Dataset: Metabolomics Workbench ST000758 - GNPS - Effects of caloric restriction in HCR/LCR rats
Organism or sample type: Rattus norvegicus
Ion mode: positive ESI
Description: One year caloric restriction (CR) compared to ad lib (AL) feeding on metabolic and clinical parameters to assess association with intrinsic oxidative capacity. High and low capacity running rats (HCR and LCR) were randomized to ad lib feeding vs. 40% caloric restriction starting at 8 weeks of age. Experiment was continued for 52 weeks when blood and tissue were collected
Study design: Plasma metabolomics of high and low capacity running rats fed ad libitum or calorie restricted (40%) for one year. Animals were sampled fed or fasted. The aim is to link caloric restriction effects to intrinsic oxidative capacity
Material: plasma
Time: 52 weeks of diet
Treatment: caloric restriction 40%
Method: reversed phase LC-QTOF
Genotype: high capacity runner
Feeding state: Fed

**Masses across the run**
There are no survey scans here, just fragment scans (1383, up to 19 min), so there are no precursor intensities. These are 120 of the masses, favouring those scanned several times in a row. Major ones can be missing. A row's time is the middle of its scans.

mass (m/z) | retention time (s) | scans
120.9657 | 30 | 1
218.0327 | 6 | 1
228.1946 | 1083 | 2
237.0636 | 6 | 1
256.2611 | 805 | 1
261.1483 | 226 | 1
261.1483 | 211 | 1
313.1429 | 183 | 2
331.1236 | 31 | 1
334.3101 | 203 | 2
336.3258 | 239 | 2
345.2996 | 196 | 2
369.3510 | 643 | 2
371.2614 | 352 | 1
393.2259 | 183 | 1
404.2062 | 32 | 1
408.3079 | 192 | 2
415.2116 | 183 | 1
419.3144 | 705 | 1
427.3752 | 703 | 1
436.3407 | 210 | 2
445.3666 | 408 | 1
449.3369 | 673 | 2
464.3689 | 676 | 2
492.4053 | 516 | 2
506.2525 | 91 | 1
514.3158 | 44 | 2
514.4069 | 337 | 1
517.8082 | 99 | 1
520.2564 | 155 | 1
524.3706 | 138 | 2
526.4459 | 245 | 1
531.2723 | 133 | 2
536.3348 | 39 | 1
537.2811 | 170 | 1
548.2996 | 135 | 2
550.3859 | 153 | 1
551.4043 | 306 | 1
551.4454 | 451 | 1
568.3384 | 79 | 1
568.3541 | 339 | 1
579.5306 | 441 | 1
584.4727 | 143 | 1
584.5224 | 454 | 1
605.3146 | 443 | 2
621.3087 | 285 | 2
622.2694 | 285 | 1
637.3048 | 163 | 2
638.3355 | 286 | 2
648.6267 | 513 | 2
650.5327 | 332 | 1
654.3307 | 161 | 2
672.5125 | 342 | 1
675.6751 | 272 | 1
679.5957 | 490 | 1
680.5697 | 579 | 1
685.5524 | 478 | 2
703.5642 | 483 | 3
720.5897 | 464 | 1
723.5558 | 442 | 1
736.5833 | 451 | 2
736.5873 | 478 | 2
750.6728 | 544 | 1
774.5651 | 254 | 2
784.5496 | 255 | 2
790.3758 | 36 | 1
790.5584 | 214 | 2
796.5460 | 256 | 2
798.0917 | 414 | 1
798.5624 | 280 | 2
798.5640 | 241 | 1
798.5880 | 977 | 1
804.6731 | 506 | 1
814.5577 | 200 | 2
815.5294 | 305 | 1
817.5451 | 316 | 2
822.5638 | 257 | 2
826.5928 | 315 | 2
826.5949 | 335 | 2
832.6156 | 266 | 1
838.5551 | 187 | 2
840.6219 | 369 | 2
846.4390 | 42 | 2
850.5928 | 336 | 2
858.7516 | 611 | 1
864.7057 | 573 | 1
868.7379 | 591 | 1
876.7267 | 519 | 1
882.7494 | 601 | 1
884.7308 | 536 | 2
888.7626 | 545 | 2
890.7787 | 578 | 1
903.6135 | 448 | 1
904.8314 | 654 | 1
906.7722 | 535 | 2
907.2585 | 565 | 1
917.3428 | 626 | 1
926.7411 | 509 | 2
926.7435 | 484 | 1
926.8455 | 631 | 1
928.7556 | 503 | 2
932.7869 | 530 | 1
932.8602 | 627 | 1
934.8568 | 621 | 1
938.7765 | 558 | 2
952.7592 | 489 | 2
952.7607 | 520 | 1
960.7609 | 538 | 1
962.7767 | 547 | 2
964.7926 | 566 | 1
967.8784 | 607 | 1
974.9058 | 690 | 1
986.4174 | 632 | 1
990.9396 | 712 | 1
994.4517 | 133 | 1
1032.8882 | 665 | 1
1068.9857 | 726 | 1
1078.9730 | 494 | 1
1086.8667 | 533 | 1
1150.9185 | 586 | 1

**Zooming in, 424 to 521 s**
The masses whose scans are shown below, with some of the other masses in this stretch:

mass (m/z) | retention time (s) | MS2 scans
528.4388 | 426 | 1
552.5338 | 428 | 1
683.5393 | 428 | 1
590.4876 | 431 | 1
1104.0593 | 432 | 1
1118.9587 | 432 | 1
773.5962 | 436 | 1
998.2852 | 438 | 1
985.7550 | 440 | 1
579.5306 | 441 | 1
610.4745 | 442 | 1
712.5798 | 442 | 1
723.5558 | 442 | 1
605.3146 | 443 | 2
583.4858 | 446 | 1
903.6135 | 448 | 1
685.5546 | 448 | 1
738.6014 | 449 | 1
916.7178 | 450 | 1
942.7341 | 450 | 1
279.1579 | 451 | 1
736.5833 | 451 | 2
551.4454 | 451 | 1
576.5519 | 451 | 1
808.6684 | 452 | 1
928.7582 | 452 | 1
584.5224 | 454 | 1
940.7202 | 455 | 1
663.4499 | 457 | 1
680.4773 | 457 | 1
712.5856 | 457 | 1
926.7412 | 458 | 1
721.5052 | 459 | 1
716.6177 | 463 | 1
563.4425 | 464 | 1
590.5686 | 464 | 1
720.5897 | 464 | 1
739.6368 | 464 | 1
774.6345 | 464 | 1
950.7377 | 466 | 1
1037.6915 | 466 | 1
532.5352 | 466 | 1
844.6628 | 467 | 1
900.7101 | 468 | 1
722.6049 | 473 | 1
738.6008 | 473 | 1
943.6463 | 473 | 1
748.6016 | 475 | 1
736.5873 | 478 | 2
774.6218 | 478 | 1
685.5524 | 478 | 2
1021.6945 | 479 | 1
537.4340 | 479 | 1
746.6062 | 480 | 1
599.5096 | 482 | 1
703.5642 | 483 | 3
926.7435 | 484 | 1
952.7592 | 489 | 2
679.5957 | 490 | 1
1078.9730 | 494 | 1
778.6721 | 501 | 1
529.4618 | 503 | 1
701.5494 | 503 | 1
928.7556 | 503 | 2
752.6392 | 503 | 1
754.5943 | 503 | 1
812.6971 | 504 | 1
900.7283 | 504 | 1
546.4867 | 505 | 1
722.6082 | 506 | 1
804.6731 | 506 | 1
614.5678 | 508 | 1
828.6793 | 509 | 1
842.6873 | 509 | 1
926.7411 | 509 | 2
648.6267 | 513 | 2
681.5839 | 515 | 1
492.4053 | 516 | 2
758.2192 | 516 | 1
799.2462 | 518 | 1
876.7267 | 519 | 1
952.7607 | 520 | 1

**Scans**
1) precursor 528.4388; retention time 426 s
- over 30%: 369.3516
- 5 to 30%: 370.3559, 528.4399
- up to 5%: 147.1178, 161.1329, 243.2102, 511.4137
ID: Best ion formula, uncertain: C34H58NO3+. (p = 0.54).
Peak formulas, by exact mass:
528.4399 = C34H58NO3+ precursor
369.3516 = C27H45+

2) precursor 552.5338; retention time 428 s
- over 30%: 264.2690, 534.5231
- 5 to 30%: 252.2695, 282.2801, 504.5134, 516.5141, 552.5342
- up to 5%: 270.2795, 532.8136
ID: ceramide; Cer 18:1;O2/17:0; C35H69NO3; [M+H]+. Double-bond positions are not determined.
Peak formulas, by exact mass:
552.5342 = C35H70NO3+ precursor
534.5231 = C35H68NO2+
516.5141 = C35H66NO+
504.5134 = C34H66NO+
282.2801 = C18H36NO+
264.2690 = C18H34N+
252.2695 = C17H34N+

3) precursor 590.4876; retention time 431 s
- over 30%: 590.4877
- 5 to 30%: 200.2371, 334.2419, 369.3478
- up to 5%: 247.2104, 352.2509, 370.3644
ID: Elutes with scan 2, and together they fit one molecule, C35H69NO3, as [M+H]+ there and [M+K]+ here. So this ion is probably C35H69KNO3+.

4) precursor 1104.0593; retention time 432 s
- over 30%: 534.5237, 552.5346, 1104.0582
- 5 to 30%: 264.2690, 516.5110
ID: Appears at about the same time as scan 2, and the two masses fit one molecule, C35H69NO3, as [M+H]+ there and [2M+H]+ here. So this ion is probably C70H139N2O6+.

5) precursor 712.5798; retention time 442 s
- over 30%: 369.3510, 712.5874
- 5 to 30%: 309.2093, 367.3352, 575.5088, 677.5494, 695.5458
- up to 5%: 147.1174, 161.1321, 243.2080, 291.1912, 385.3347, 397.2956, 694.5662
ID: Likely formula C45H74O5 ([M+NH4]+, ion C45H78NO5+). (p = 0.78). Likely class: Steroids and steroid derivatives.
Possible structures for C45H74O5 [M+NH4]+ (probability):
CCCCCC(O)C=CC1C(O)CC(O)C1CC=CCC(=O)OC1CCC2(C)C(=CCC3C2CCC2(C)C(C(C)CCCC(C)C)CCC32)C1 25%
other 75%
Peak formulas, by exact mass:
712.5874 = C45H78NO5+ precursor
677.5494 = C45H73O4+
397.2956 = C23H41O5+
369.3510 = C27H45+
367.3352 = C27H43+

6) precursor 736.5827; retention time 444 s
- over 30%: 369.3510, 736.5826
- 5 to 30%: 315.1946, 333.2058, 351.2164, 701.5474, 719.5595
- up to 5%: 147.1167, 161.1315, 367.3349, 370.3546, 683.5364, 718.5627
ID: Best formula C45H79NO5 as [M+Na]+; not identified further.
Peak formulas, by exact mass:
736.5826 = C45H79NNaO5+ precursor
719.5595 = C45H76NaO5+

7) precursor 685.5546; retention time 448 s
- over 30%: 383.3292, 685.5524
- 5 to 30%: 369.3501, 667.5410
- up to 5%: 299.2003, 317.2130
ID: Best ion formula, uncertain: C47H73O3+. Another ion of the same compound would help confirm this. (p = 0.50).
Peak formulas, by exact mass:
685.5524 = C47H73O3+ precursor
383.3292 = C27H43O+
369.3501 = C27H45+

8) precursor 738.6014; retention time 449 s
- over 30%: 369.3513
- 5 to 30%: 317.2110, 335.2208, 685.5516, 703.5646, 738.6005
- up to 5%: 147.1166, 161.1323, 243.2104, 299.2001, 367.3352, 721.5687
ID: Tentatively CCCCCC(O)C=CC1C(O)CC(=O)C1CC=CCCCC(=O)OC1CCC2(C)C(=CCC3C2CCC2(C)C(C(C)CCCC(C)C)CCC32)C1 or a related isomer (C47H76O5, [M+NH4]+). (p = 0.51). Likely class: Steroids and steroid derivatives.
Possible structures for C47H76O5 [M+NH4]+ (probability):
CCCCCC(O)C=CC1C(O)CC(=O)C1CC=CCCCC(=O)OC1CCC2(C)C(=CCC3C2CCC2(C)C(C(C)CCCC(C)C)CCC32)C1 30%
other 70%
Peak formulas, by exact mass:
738.6005 = C47H80NO5+ precursor
703.5646 = C47H75O4+
369.3513 = C27H45+
335.2208 = C20H31O4+
317.2110 = C20H29O3+

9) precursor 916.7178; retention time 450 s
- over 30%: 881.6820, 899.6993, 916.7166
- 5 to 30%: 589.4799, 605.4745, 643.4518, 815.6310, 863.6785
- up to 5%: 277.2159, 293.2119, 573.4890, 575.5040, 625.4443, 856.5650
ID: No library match. Formula: undetermined. Losses from the precursor: NH3 to 899.6993, H2O + NH3 to 881.6820.

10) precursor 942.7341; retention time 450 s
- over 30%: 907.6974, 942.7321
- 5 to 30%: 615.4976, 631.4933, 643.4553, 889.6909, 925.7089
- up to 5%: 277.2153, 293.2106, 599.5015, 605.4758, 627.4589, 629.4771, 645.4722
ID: Best ion formula, uncertain: C55H101NNaO9+. Another ion of the same compound would help confirm this. (p = 0.72).
Peak formulas, by exact mass:
942.7321 = C55H101NNaO9+ precursor
925.7089 = C55H98NaO9+
643.4553 = C37H64NaO7+
627.4589 = C37H64NaO6+

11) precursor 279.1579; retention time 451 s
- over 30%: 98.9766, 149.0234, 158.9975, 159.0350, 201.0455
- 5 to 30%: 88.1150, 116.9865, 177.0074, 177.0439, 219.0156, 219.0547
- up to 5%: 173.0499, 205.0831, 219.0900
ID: Reads as calcium adduct ion (CaC10H27N2O4+). (p = 0.73)

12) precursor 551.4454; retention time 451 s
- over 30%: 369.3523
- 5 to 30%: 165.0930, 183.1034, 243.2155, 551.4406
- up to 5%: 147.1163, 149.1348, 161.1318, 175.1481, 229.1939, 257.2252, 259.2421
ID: Probably CE 10:3;O, C37H58O3, as [M+H]+. (p = 0.73).
Peak formulas, by exact mass:
369.3523 = C27H45+
183.1034 = C10H15O3+

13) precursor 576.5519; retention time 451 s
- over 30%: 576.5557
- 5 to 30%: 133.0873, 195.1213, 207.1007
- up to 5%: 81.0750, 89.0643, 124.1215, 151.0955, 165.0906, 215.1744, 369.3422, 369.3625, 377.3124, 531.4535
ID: Best ion formula, uncertain: C34H74NO5+. A better scan would help confirm this.

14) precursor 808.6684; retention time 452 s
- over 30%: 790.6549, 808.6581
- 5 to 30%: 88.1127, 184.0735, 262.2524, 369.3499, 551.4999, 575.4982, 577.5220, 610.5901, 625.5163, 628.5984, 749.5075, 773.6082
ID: A weak lead: HexCer 42:2;O3, C48H91NO9, [M+H-H2O]+. A better scan would help confirm this. (p = 0.53).
Peak formulas, by exact mass:
790.6549 = C48H88NO7+
577.5220 = C37H69O4+
369.3499 = C27H45+
262.2524 = C18H32N+
88.1127 = C5H14N+

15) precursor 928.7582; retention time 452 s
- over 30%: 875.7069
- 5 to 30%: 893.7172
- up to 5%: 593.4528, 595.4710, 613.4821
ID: Best ion formula, uncertain: C57H102NO8+.

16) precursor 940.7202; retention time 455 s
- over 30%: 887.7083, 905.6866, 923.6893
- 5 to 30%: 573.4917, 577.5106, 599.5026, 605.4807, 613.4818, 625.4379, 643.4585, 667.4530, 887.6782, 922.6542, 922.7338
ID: Best ion formula, uncertain: C55H99NNaO9+. Another ion of the same compound would help confirm this. (p = 0.77).
Peak formulas, by exact mass:
667.4530 = C39H64NaO7+
577.5106 = C36H67NO4+•
573.4917 = C37H65O4+

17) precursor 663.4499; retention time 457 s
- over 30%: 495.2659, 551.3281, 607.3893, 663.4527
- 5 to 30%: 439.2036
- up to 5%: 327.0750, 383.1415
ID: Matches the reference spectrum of Tris(2,4-di-tert-butylphenyl)phosphate. Formula C42H63O4P, ion [M+H]+, structure CC(C)(C)c1ccc(OP(=O)(Oc2ccc(C(C)(C)C)cc2C(C)(C)C)Oc2ccc(C(C)(C)C)cc2C(C)(C)C)c(C(C)(C)C)c1. Compound class: Organic acids and derivatives > Organic phosphoric acids and derivatives.
Peak formulas, by exact mass:
663.4527 = C42H64O4P+ precursor
607.3893 = C38H56O4P+
551.3281 = C34H48O4P+
495.2659 = C30H40O4P+
439.2036 = C26H32O4P+
383.1415 = C22H24O4P+

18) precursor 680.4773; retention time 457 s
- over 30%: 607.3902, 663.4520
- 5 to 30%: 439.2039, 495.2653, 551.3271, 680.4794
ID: Comes out with scan 17, and the two masses fit one molecule, C42H63O4P, as [M+H]+ there and [M+NH4]+ here. [M+NH4]+ of C42H63O4P; probably Tris(2,4-di-tert-butylphenyl)phosphate, CC(C)(C)c1ccc(OP(=O)(Oc2ccc(C(C)(C)C)cc2C(C)(C)C)Oc2ccc(C(C)(C)C)cc2C(C)(C)C)c(C(C)(C)C)c1 or a near isomer. (p = 0.78). Likely class: Organic phosphoric acids and derivatives.
Possible structures for C42H63O4P [M+NH4]+ (probability):
Tris(2,4-di-tert-butylphenyl)phosphate, CC(C)(C)c1ccc(OP(=O)(Oc2ccc(C(C)(C)C)cc2C(C)(C)C)Oc2ccc(C(C)(C)C)cc2C(C)(C)C)c(C(C)(C)C)c1 36%
tris(3,5-ditert-butylphenyl) phosphate, CC(C)(C)c1cc(OP(=O)(Oc2cc(C(C)(C)C)cc(C(C)(C)C)c2)Oc2cc(C(C)(C)C)cc(C(C)(C)C)c2)cc(C(C)(C)C)c1 4%
other 60%
Peak formulas, by exact mass:
680.4794 = C42H67NO4P+ precursor
663.4520 = C42H64O4P+
607.3902 = C38H56O4P+
551.3271 = C34H48O4P+
495.2653 = C30H40O4P+
439.2039 = C26H32O4P+

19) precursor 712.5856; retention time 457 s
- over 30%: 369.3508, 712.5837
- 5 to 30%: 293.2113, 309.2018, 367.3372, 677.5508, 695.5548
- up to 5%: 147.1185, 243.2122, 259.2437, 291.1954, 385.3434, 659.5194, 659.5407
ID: Likely formula C45H74O5 ([M+NH4]+, ion C45H78NO5+). (p = 0.82). Likely class: Steroids and steroid derivatives.
Possible structures for C45H74O5 [M+NH4]+ (probability):
CCCCCC(O)C=CC1C(O)CC(O)C1CC=CCC(=O)OC1CCC2(C)C(=CCC3C2CCC2(C)C(C(C)CCCC(C)C)CCC32)C1 26%
other 74%
Peak formulas, by exact mass:
712.5837 = C45H78NO5+ precursor
677.5508 = C45H73O4+
659.5407 = C45H71O3+
369.3508 = C27H45+
367.3372 = C27H43+
293.2113 = C18H29O3+
291.1954 = C18H27O3+

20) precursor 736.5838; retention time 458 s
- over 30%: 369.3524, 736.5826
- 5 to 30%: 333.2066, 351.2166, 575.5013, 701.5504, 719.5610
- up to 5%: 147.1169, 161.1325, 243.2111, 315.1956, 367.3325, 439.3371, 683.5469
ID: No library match. Candidate ion formulas, none certain: C42H78N3O7+, score 0.27. Losses from the precursor: NH3 to 719.5610, H2O + NH3 to 701.5504.

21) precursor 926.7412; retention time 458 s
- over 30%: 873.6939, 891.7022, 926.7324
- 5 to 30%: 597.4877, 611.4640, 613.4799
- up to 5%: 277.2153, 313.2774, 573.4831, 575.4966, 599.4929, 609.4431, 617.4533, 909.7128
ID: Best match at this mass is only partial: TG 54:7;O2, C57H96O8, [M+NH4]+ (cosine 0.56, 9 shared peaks). Formula: undetermined.

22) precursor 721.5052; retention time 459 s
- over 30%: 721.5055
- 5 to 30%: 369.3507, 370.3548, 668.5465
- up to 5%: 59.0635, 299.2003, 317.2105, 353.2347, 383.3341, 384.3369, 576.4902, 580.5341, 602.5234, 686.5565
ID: Best ion formula, uncertain: C44H70N2O4P+. Another ion of the same compound would help confirm this.

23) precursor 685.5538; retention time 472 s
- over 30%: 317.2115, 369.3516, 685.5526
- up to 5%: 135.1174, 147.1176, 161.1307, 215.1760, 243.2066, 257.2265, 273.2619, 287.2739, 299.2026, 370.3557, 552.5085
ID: Best ion formula, uncertain: C47H73O3+. (p = 0.57).
Possible structures (probability):
CCCCCC(O)C=CC1C(=O)C=CC1CC=CCCCC(=O)OC1CCC2(C)C(=CCC3C2CCC2(C)C(C(C)CCCC(C)C)CCC32)C1 as [M+H-H2O]+ 12%
CCCCCC=CC=C1C(=O)C=CC1CC=CCCCC(=O)OC1CCC2(C)C(=CCC3C2CCC2(C)C(C(C)CCCC(C)C)CCC32)C1 as [M+H]+ (in silico) 5%
CCCCCC(O)C=CC1C(O)CC(=O)C1CC=CCCCC(=O)OC1CCC2(C)C(=CCC3C2CCC2(C)C(C(C)CCCC(C)C)CCC32)C1 as [M+H-2H2O]+ 5%
other 78%
Peak formulas, by exact mass:
685.5526 = C47H73O3+ precursor
369.3516 = C27H45+
317.2115 = C20H29O3+
147.1176 = C11H15+

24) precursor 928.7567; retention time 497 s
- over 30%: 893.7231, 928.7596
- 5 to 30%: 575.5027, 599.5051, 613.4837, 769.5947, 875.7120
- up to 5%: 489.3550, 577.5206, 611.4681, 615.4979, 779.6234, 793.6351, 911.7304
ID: Best ion formula, uncertain: C57H102NO8+.
Peak formulas, by exact mass:
928.7596 = C57H102NO8+ precursor
911.7304 = C57H99O8+
893.7231 = C57H97O7+
875.7120 = C57H95O6+
769.5947 = C48H81O7+
615.4979 = C39H67O5+
613.4837 = C39H65O5+
611.4681 = C39H63O5+
599.5051 = C39H67O4+
577.5206 = C37H69O4+
575.5027 = C37H67O4+
489.3550 = C37H45+

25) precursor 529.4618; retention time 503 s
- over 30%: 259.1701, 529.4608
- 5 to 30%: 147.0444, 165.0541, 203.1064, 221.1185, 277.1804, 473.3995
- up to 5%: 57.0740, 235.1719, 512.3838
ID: Tentatively CCCCCCCCCCCCCCCCCCOC(=O)C=Cc1cc(C(C)(C)C)c(O)c(C(C)(C)C)c1 or a related isomer (C35H60O3, [M+H]+). (p = 0.67).
Peak formulas, by exact mass:
529.4608 = C35H61O3+ precursor
473.3995 = C31H53O3+
277.1804 = C17H25O3+
259.1701 = C17H23O2+
221.1185 = C13H17O3+
203.1064 = C13H15O2+
165.0541 = C9H9O3+
147.0444 = C9H7O2+

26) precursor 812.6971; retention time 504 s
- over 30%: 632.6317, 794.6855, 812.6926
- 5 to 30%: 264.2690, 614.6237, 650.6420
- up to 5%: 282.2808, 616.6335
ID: Tentative: HexCer 18:1;O2/24:0 (C48H93NO8, [M+H]+). (hexosylceramide).
Peak formulas, by exact mass:
812.6926 = C48H94NO8+ precursor
794.6855 = C48H92NO7+
632.6317 = C42H82NO2+
614.6237 = C42H80NO+
282.2808 = C18H36NO+
264.2690 = C18H34N+

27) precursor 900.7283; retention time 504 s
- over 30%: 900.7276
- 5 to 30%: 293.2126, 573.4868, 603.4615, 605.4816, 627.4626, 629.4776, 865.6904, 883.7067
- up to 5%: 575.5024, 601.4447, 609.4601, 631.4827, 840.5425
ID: Best ion formula, uncertain: C55H98NO8+.
Peak formulas, by exact mass:
900.7276 = C55H98NO8+ precursor
883.7067 = C55H95O8+
865.6904 = C55H93O7+
629.4776 = C39H65O6+
627.4626 = C39H63O6+
605.4816 = C37H65O6+
603.4615 = C37H63O6+
601.4447 = C37H61O6+
575.5024 = C37H67O4+
573.4868 = C37H65O4+
293.2126 = C18H29O3+

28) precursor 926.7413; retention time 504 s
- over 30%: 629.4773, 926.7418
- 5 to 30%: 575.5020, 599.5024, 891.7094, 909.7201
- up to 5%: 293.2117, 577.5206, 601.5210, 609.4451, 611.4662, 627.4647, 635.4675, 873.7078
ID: Best ion formula, uncertain: C57H100NO8+.
Peak formulas, by exact mass:
926.7418 = C57H100NO8+ precursor
909.7201 = C57H97O8+
891.7094 = C57H95O7+
629.4773 = C39H65O6+
627.4647 = C39H63O6+
611.4662 = C39H63O5+
601.5210 = C39H69O4+
599.5024 = C39H67O4+
577.5206 = C37H69O4+
575.5020 = C37H67O4+
293.2117 = C18H29O3+

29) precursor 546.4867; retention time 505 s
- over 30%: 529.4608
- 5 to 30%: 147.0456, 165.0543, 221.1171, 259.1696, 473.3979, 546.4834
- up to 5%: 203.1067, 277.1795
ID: Appears at about the same time as scan 25, and the two masses fit one molecule, C35H60O3, as [M+H]+ there and [M+NH4]+ here. So this ion is probably C35H64NO3+.
Peak formulas, by exact mass:
546.4834 = C35H64NO3+ precursor
529.4608 = C35H61O3+
473.3979 = C31H53O3+
259.1696 = C17H23O2+
221.1171 = C13H17O3+
203.1067 = C13H15O2+
165.0543 = C9H9O3+
147.0456 = C9H7O2+

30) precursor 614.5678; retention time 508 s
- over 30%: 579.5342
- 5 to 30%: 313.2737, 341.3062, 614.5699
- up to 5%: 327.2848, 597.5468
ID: Likely formula C37H72O5 ([M+NH4]+, ion C37H76NO5+). (p = 0.96). Likely class: Glycerolipids.
Peak formulas, by exact mass:
614.5699 = C37H76NO5+ precursor
579.5342 = C37H71O4+
341.3062 = C21H41O3+
313.2737 = C19H37O3+

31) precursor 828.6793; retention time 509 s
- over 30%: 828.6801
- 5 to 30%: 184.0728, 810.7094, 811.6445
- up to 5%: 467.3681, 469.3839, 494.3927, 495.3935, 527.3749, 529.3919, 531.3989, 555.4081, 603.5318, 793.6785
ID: Lipid: PC O-40:2 (C48H94NO7P, [M+H]+).
Peak formulas, by exact mass:
828.6801 = C48H95NO7P+ precursor
555.4081 = C31H58NO5P+•
527.3749 = C29H54NO5P+•
494.3927 = C30H55O3P+•
469.3839 = C28H54O3P+
467.3681 = C28H52O3P+
184.0728 = C5H15NO4P+

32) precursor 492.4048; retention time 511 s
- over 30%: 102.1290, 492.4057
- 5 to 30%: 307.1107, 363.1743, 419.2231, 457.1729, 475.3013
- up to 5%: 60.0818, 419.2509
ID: Best ion formula, uncertain: C30H54NO4+. A better scan would help confirm this. (p = 0.80)

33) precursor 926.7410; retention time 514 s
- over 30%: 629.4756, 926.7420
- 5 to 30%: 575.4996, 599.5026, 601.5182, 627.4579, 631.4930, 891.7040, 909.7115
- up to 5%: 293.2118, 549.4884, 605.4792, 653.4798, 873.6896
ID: Composition C55H101NNaO8+; not identified further. Another ion of the same compound would help confirm this. (p = 0.96).
Peak formulas, by exact mass:
926.7420 = C55H101NNaO8+ precursor
909.7115 = C55H98NaO8+
653.4798 = C39H66NaO6+
627.4579 = C37H64NaO6+
575.4996 = C35H68NaO4+
293.2118 = C18H29O3+

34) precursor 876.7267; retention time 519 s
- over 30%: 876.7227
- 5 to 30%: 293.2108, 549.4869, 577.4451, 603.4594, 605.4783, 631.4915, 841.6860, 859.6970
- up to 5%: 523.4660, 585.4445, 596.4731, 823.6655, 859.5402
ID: The ion is best explained as C53H98NO8+.
Peak formulas, by exact mass:
876.7227 = C53H98NO8+ precursor
631.4915 = C39H67O6+
605.4783 = C37H65O6+
603.4594 = C37H63O6+
577.4451 = C35H61O6+
549.4869 = C35H65O4+
293.2108 = C18H29O3+

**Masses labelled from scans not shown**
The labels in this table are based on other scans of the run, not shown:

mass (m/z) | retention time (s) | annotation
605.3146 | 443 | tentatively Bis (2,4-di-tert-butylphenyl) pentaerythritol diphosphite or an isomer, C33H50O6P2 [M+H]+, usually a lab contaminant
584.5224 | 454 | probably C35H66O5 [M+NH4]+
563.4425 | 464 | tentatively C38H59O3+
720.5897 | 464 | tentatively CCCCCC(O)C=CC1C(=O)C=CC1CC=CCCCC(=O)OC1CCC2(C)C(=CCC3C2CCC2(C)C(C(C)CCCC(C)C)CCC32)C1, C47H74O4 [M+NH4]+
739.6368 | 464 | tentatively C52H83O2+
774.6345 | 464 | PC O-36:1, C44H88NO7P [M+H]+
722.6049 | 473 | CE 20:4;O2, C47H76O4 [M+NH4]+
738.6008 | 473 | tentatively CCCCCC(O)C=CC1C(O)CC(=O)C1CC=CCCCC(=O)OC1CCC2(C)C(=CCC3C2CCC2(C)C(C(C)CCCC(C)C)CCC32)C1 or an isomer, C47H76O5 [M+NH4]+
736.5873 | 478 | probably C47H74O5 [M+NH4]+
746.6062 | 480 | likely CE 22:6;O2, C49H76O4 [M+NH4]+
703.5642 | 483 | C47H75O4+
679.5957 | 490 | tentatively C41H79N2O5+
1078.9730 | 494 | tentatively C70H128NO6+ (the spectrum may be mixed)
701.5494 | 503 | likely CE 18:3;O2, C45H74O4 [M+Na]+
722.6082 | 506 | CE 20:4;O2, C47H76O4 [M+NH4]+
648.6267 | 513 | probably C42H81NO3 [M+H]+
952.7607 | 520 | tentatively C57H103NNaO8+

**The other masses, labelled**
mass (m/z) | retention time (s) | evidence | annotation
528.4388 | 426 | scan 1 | tentatively C34H58NO3+
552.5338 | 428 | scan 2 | Cer 18:1;O2/17:0, C35H69NO3 [M+H]+
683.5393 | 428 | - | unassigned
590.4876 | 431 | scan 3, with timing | probably [M+K]+ of the molecule that gives 552.5338 (Cer 18:1;O2/17:0)
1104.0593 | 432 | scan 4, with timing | probably [2M+H]+ of the molecule that gives 552.5338 (Cer 18:1;O2/17:0)
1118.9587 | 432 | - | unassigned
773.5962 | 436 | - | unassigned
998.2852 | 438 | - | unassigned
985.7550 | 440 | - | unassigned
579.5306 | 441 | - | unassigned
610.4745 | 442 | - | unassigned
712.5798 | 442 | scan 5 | probably C45H74O5 [M+NH4]+
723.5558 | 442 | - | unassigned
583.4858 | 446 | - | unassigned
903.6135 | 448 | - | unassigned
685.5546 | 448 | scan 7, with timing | probably [M+H-2H2O]+ of the molecule that gives 738.6014 (C47H76O5)
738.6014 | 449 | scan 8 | tentatively CCCCCC(O)C=CC1C(O)CC(=O)C1CC=CCCCC(=O)OC1CCC2(C)C(=CCC3C2CCC2(C)C(C(C)CCCC(C)C)CCC32)C1 or an isomer, C47H76O5 [M+NH4]+
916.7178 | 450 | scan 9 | unassigned
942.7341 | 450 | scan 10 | tentatively C55H101NNaO9+
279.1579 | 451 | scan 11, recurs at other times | probably a calcium adduct ion (perhaps background, or a peak's tail)
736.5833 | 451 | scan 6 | probably C45H79NO5 [M+Na]+
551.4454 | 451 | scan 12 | likely CE 10:3;O, C37H58O3 [M+H]+
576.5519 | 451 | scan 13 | tentatively C34H74NO5+
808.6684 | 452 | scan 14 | tentatively HexCer 42:2;O3, C48H91NO9 [M+H-H2O]+
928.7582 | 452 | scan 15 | tentatively C57H102NO8+
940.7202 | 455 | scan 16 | tentatively C55H99NNaO9+
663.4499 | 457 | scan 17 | putatively Tris(2,4-di-tert-butylphenyl)phosphate, C42H63O4P [M+H]+, usually a lab contaminant
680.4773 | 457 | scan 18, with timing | probably [M+NH4]+ of the molecule that gives 663.4499 (putatively Tris(2,4-di-tert-butylphenyl)phosphate), usually a lab contaminant
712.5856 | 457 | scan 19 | probably C45H74O5 [M+NH4]+
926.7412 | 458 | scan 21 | unassigned
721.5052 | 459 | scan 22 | tentatively C44H70N2O4P+
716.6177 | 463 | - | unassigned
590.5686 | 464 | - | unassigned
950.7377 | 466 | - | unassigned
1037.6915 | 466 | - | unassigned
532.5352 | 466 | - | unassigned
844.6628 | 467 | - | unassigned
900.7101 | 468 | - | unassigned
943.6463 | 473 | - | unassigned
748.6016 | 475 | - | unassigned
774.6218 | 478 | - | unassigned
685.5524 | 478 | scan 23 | tentatively C47H73O3+
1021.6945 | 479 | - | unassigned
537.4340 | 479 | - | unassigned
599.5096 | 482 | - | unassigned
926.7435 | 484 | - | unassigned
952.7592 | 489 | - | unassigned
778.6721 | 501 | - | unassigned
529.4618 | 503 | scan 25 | tentatively CCCCCCCCCCCCCCCCCCOC(=O)C=Cc1cc(C(C)(C)C)c(O)c(C(C)(C)C)c1 or an isomer, C35H60O3 [M+H]+, usually a lab contaminant
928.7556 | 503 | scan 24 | tentatively C57H102NO8+
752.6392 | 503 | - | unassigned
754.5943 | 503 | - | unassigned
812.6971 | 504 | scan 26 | tentatively HexCer 18:1;O2/24:0 or an isomer, C48H93NO8 [M+H]+
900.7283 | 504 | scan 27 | tentatively C55H98NO8+
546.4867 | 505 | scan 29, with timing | probably [M+NH4]+ of the molecule that gives 529.4618 (C35H60O3), usually a lab contaminant
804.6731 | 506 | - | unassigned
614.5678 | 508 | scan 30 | probably C37H72O5 [M+NH4]+
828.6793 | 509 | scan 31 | PC O-40:2, C48H94NO7P [M+H]+
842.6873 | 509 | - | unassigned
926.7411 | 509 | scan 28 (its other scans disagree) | tentatively C57H100NO8+
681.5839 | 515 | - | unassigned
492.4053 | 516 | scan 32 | tentatively C30H54NO4+
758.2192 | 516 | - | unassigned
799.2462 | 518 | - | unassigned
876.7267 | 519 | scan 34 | C53H98NO8+

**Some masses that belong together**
- At 428 s, 3 masses probably come from one molecule, Cer 18:1;O2/17:0 (C35H69NO3): 552.5338 [M+H]+, 590.4876 [M+K]+ and 1104.0593 [2M+H]+.
- At 449 s, 2 masses probably come from one molecule, tentatively CCCCCC(O)C=CC1C(O)CC(=O)C1CC=CCCCC(=O)OC1CCC2(C)C(=CCC3C2CCC2(C)C(C(C)CCCC(C)C)CCC32)C1 or an isomer (C47H76O5): 738.6014 [M+NH4]+ and 685.5546 [M+H-2H2O]+.
- At 457 s, 2 masses probably come from one molecule, putatively Tris(2,4-di-tert-butylphenyl)phosphate (C42H63O4P), usually a lab contaminant: 663.4499 [M+H]+ and 680.4773 [M+NH4]+.
- At 503 s, 2 masses probably come from one molecule, tentatively CCCCCCCCCCCCCCCCCCOC(=O)C=Cc1cc(C(C)(C)C)c(O)c(C(C)(C)C)c1 or an isomer (C35H60O3), usually a lab contaminant: 529.4618 [M+H]+ and 546.4867 [M+NH4]+.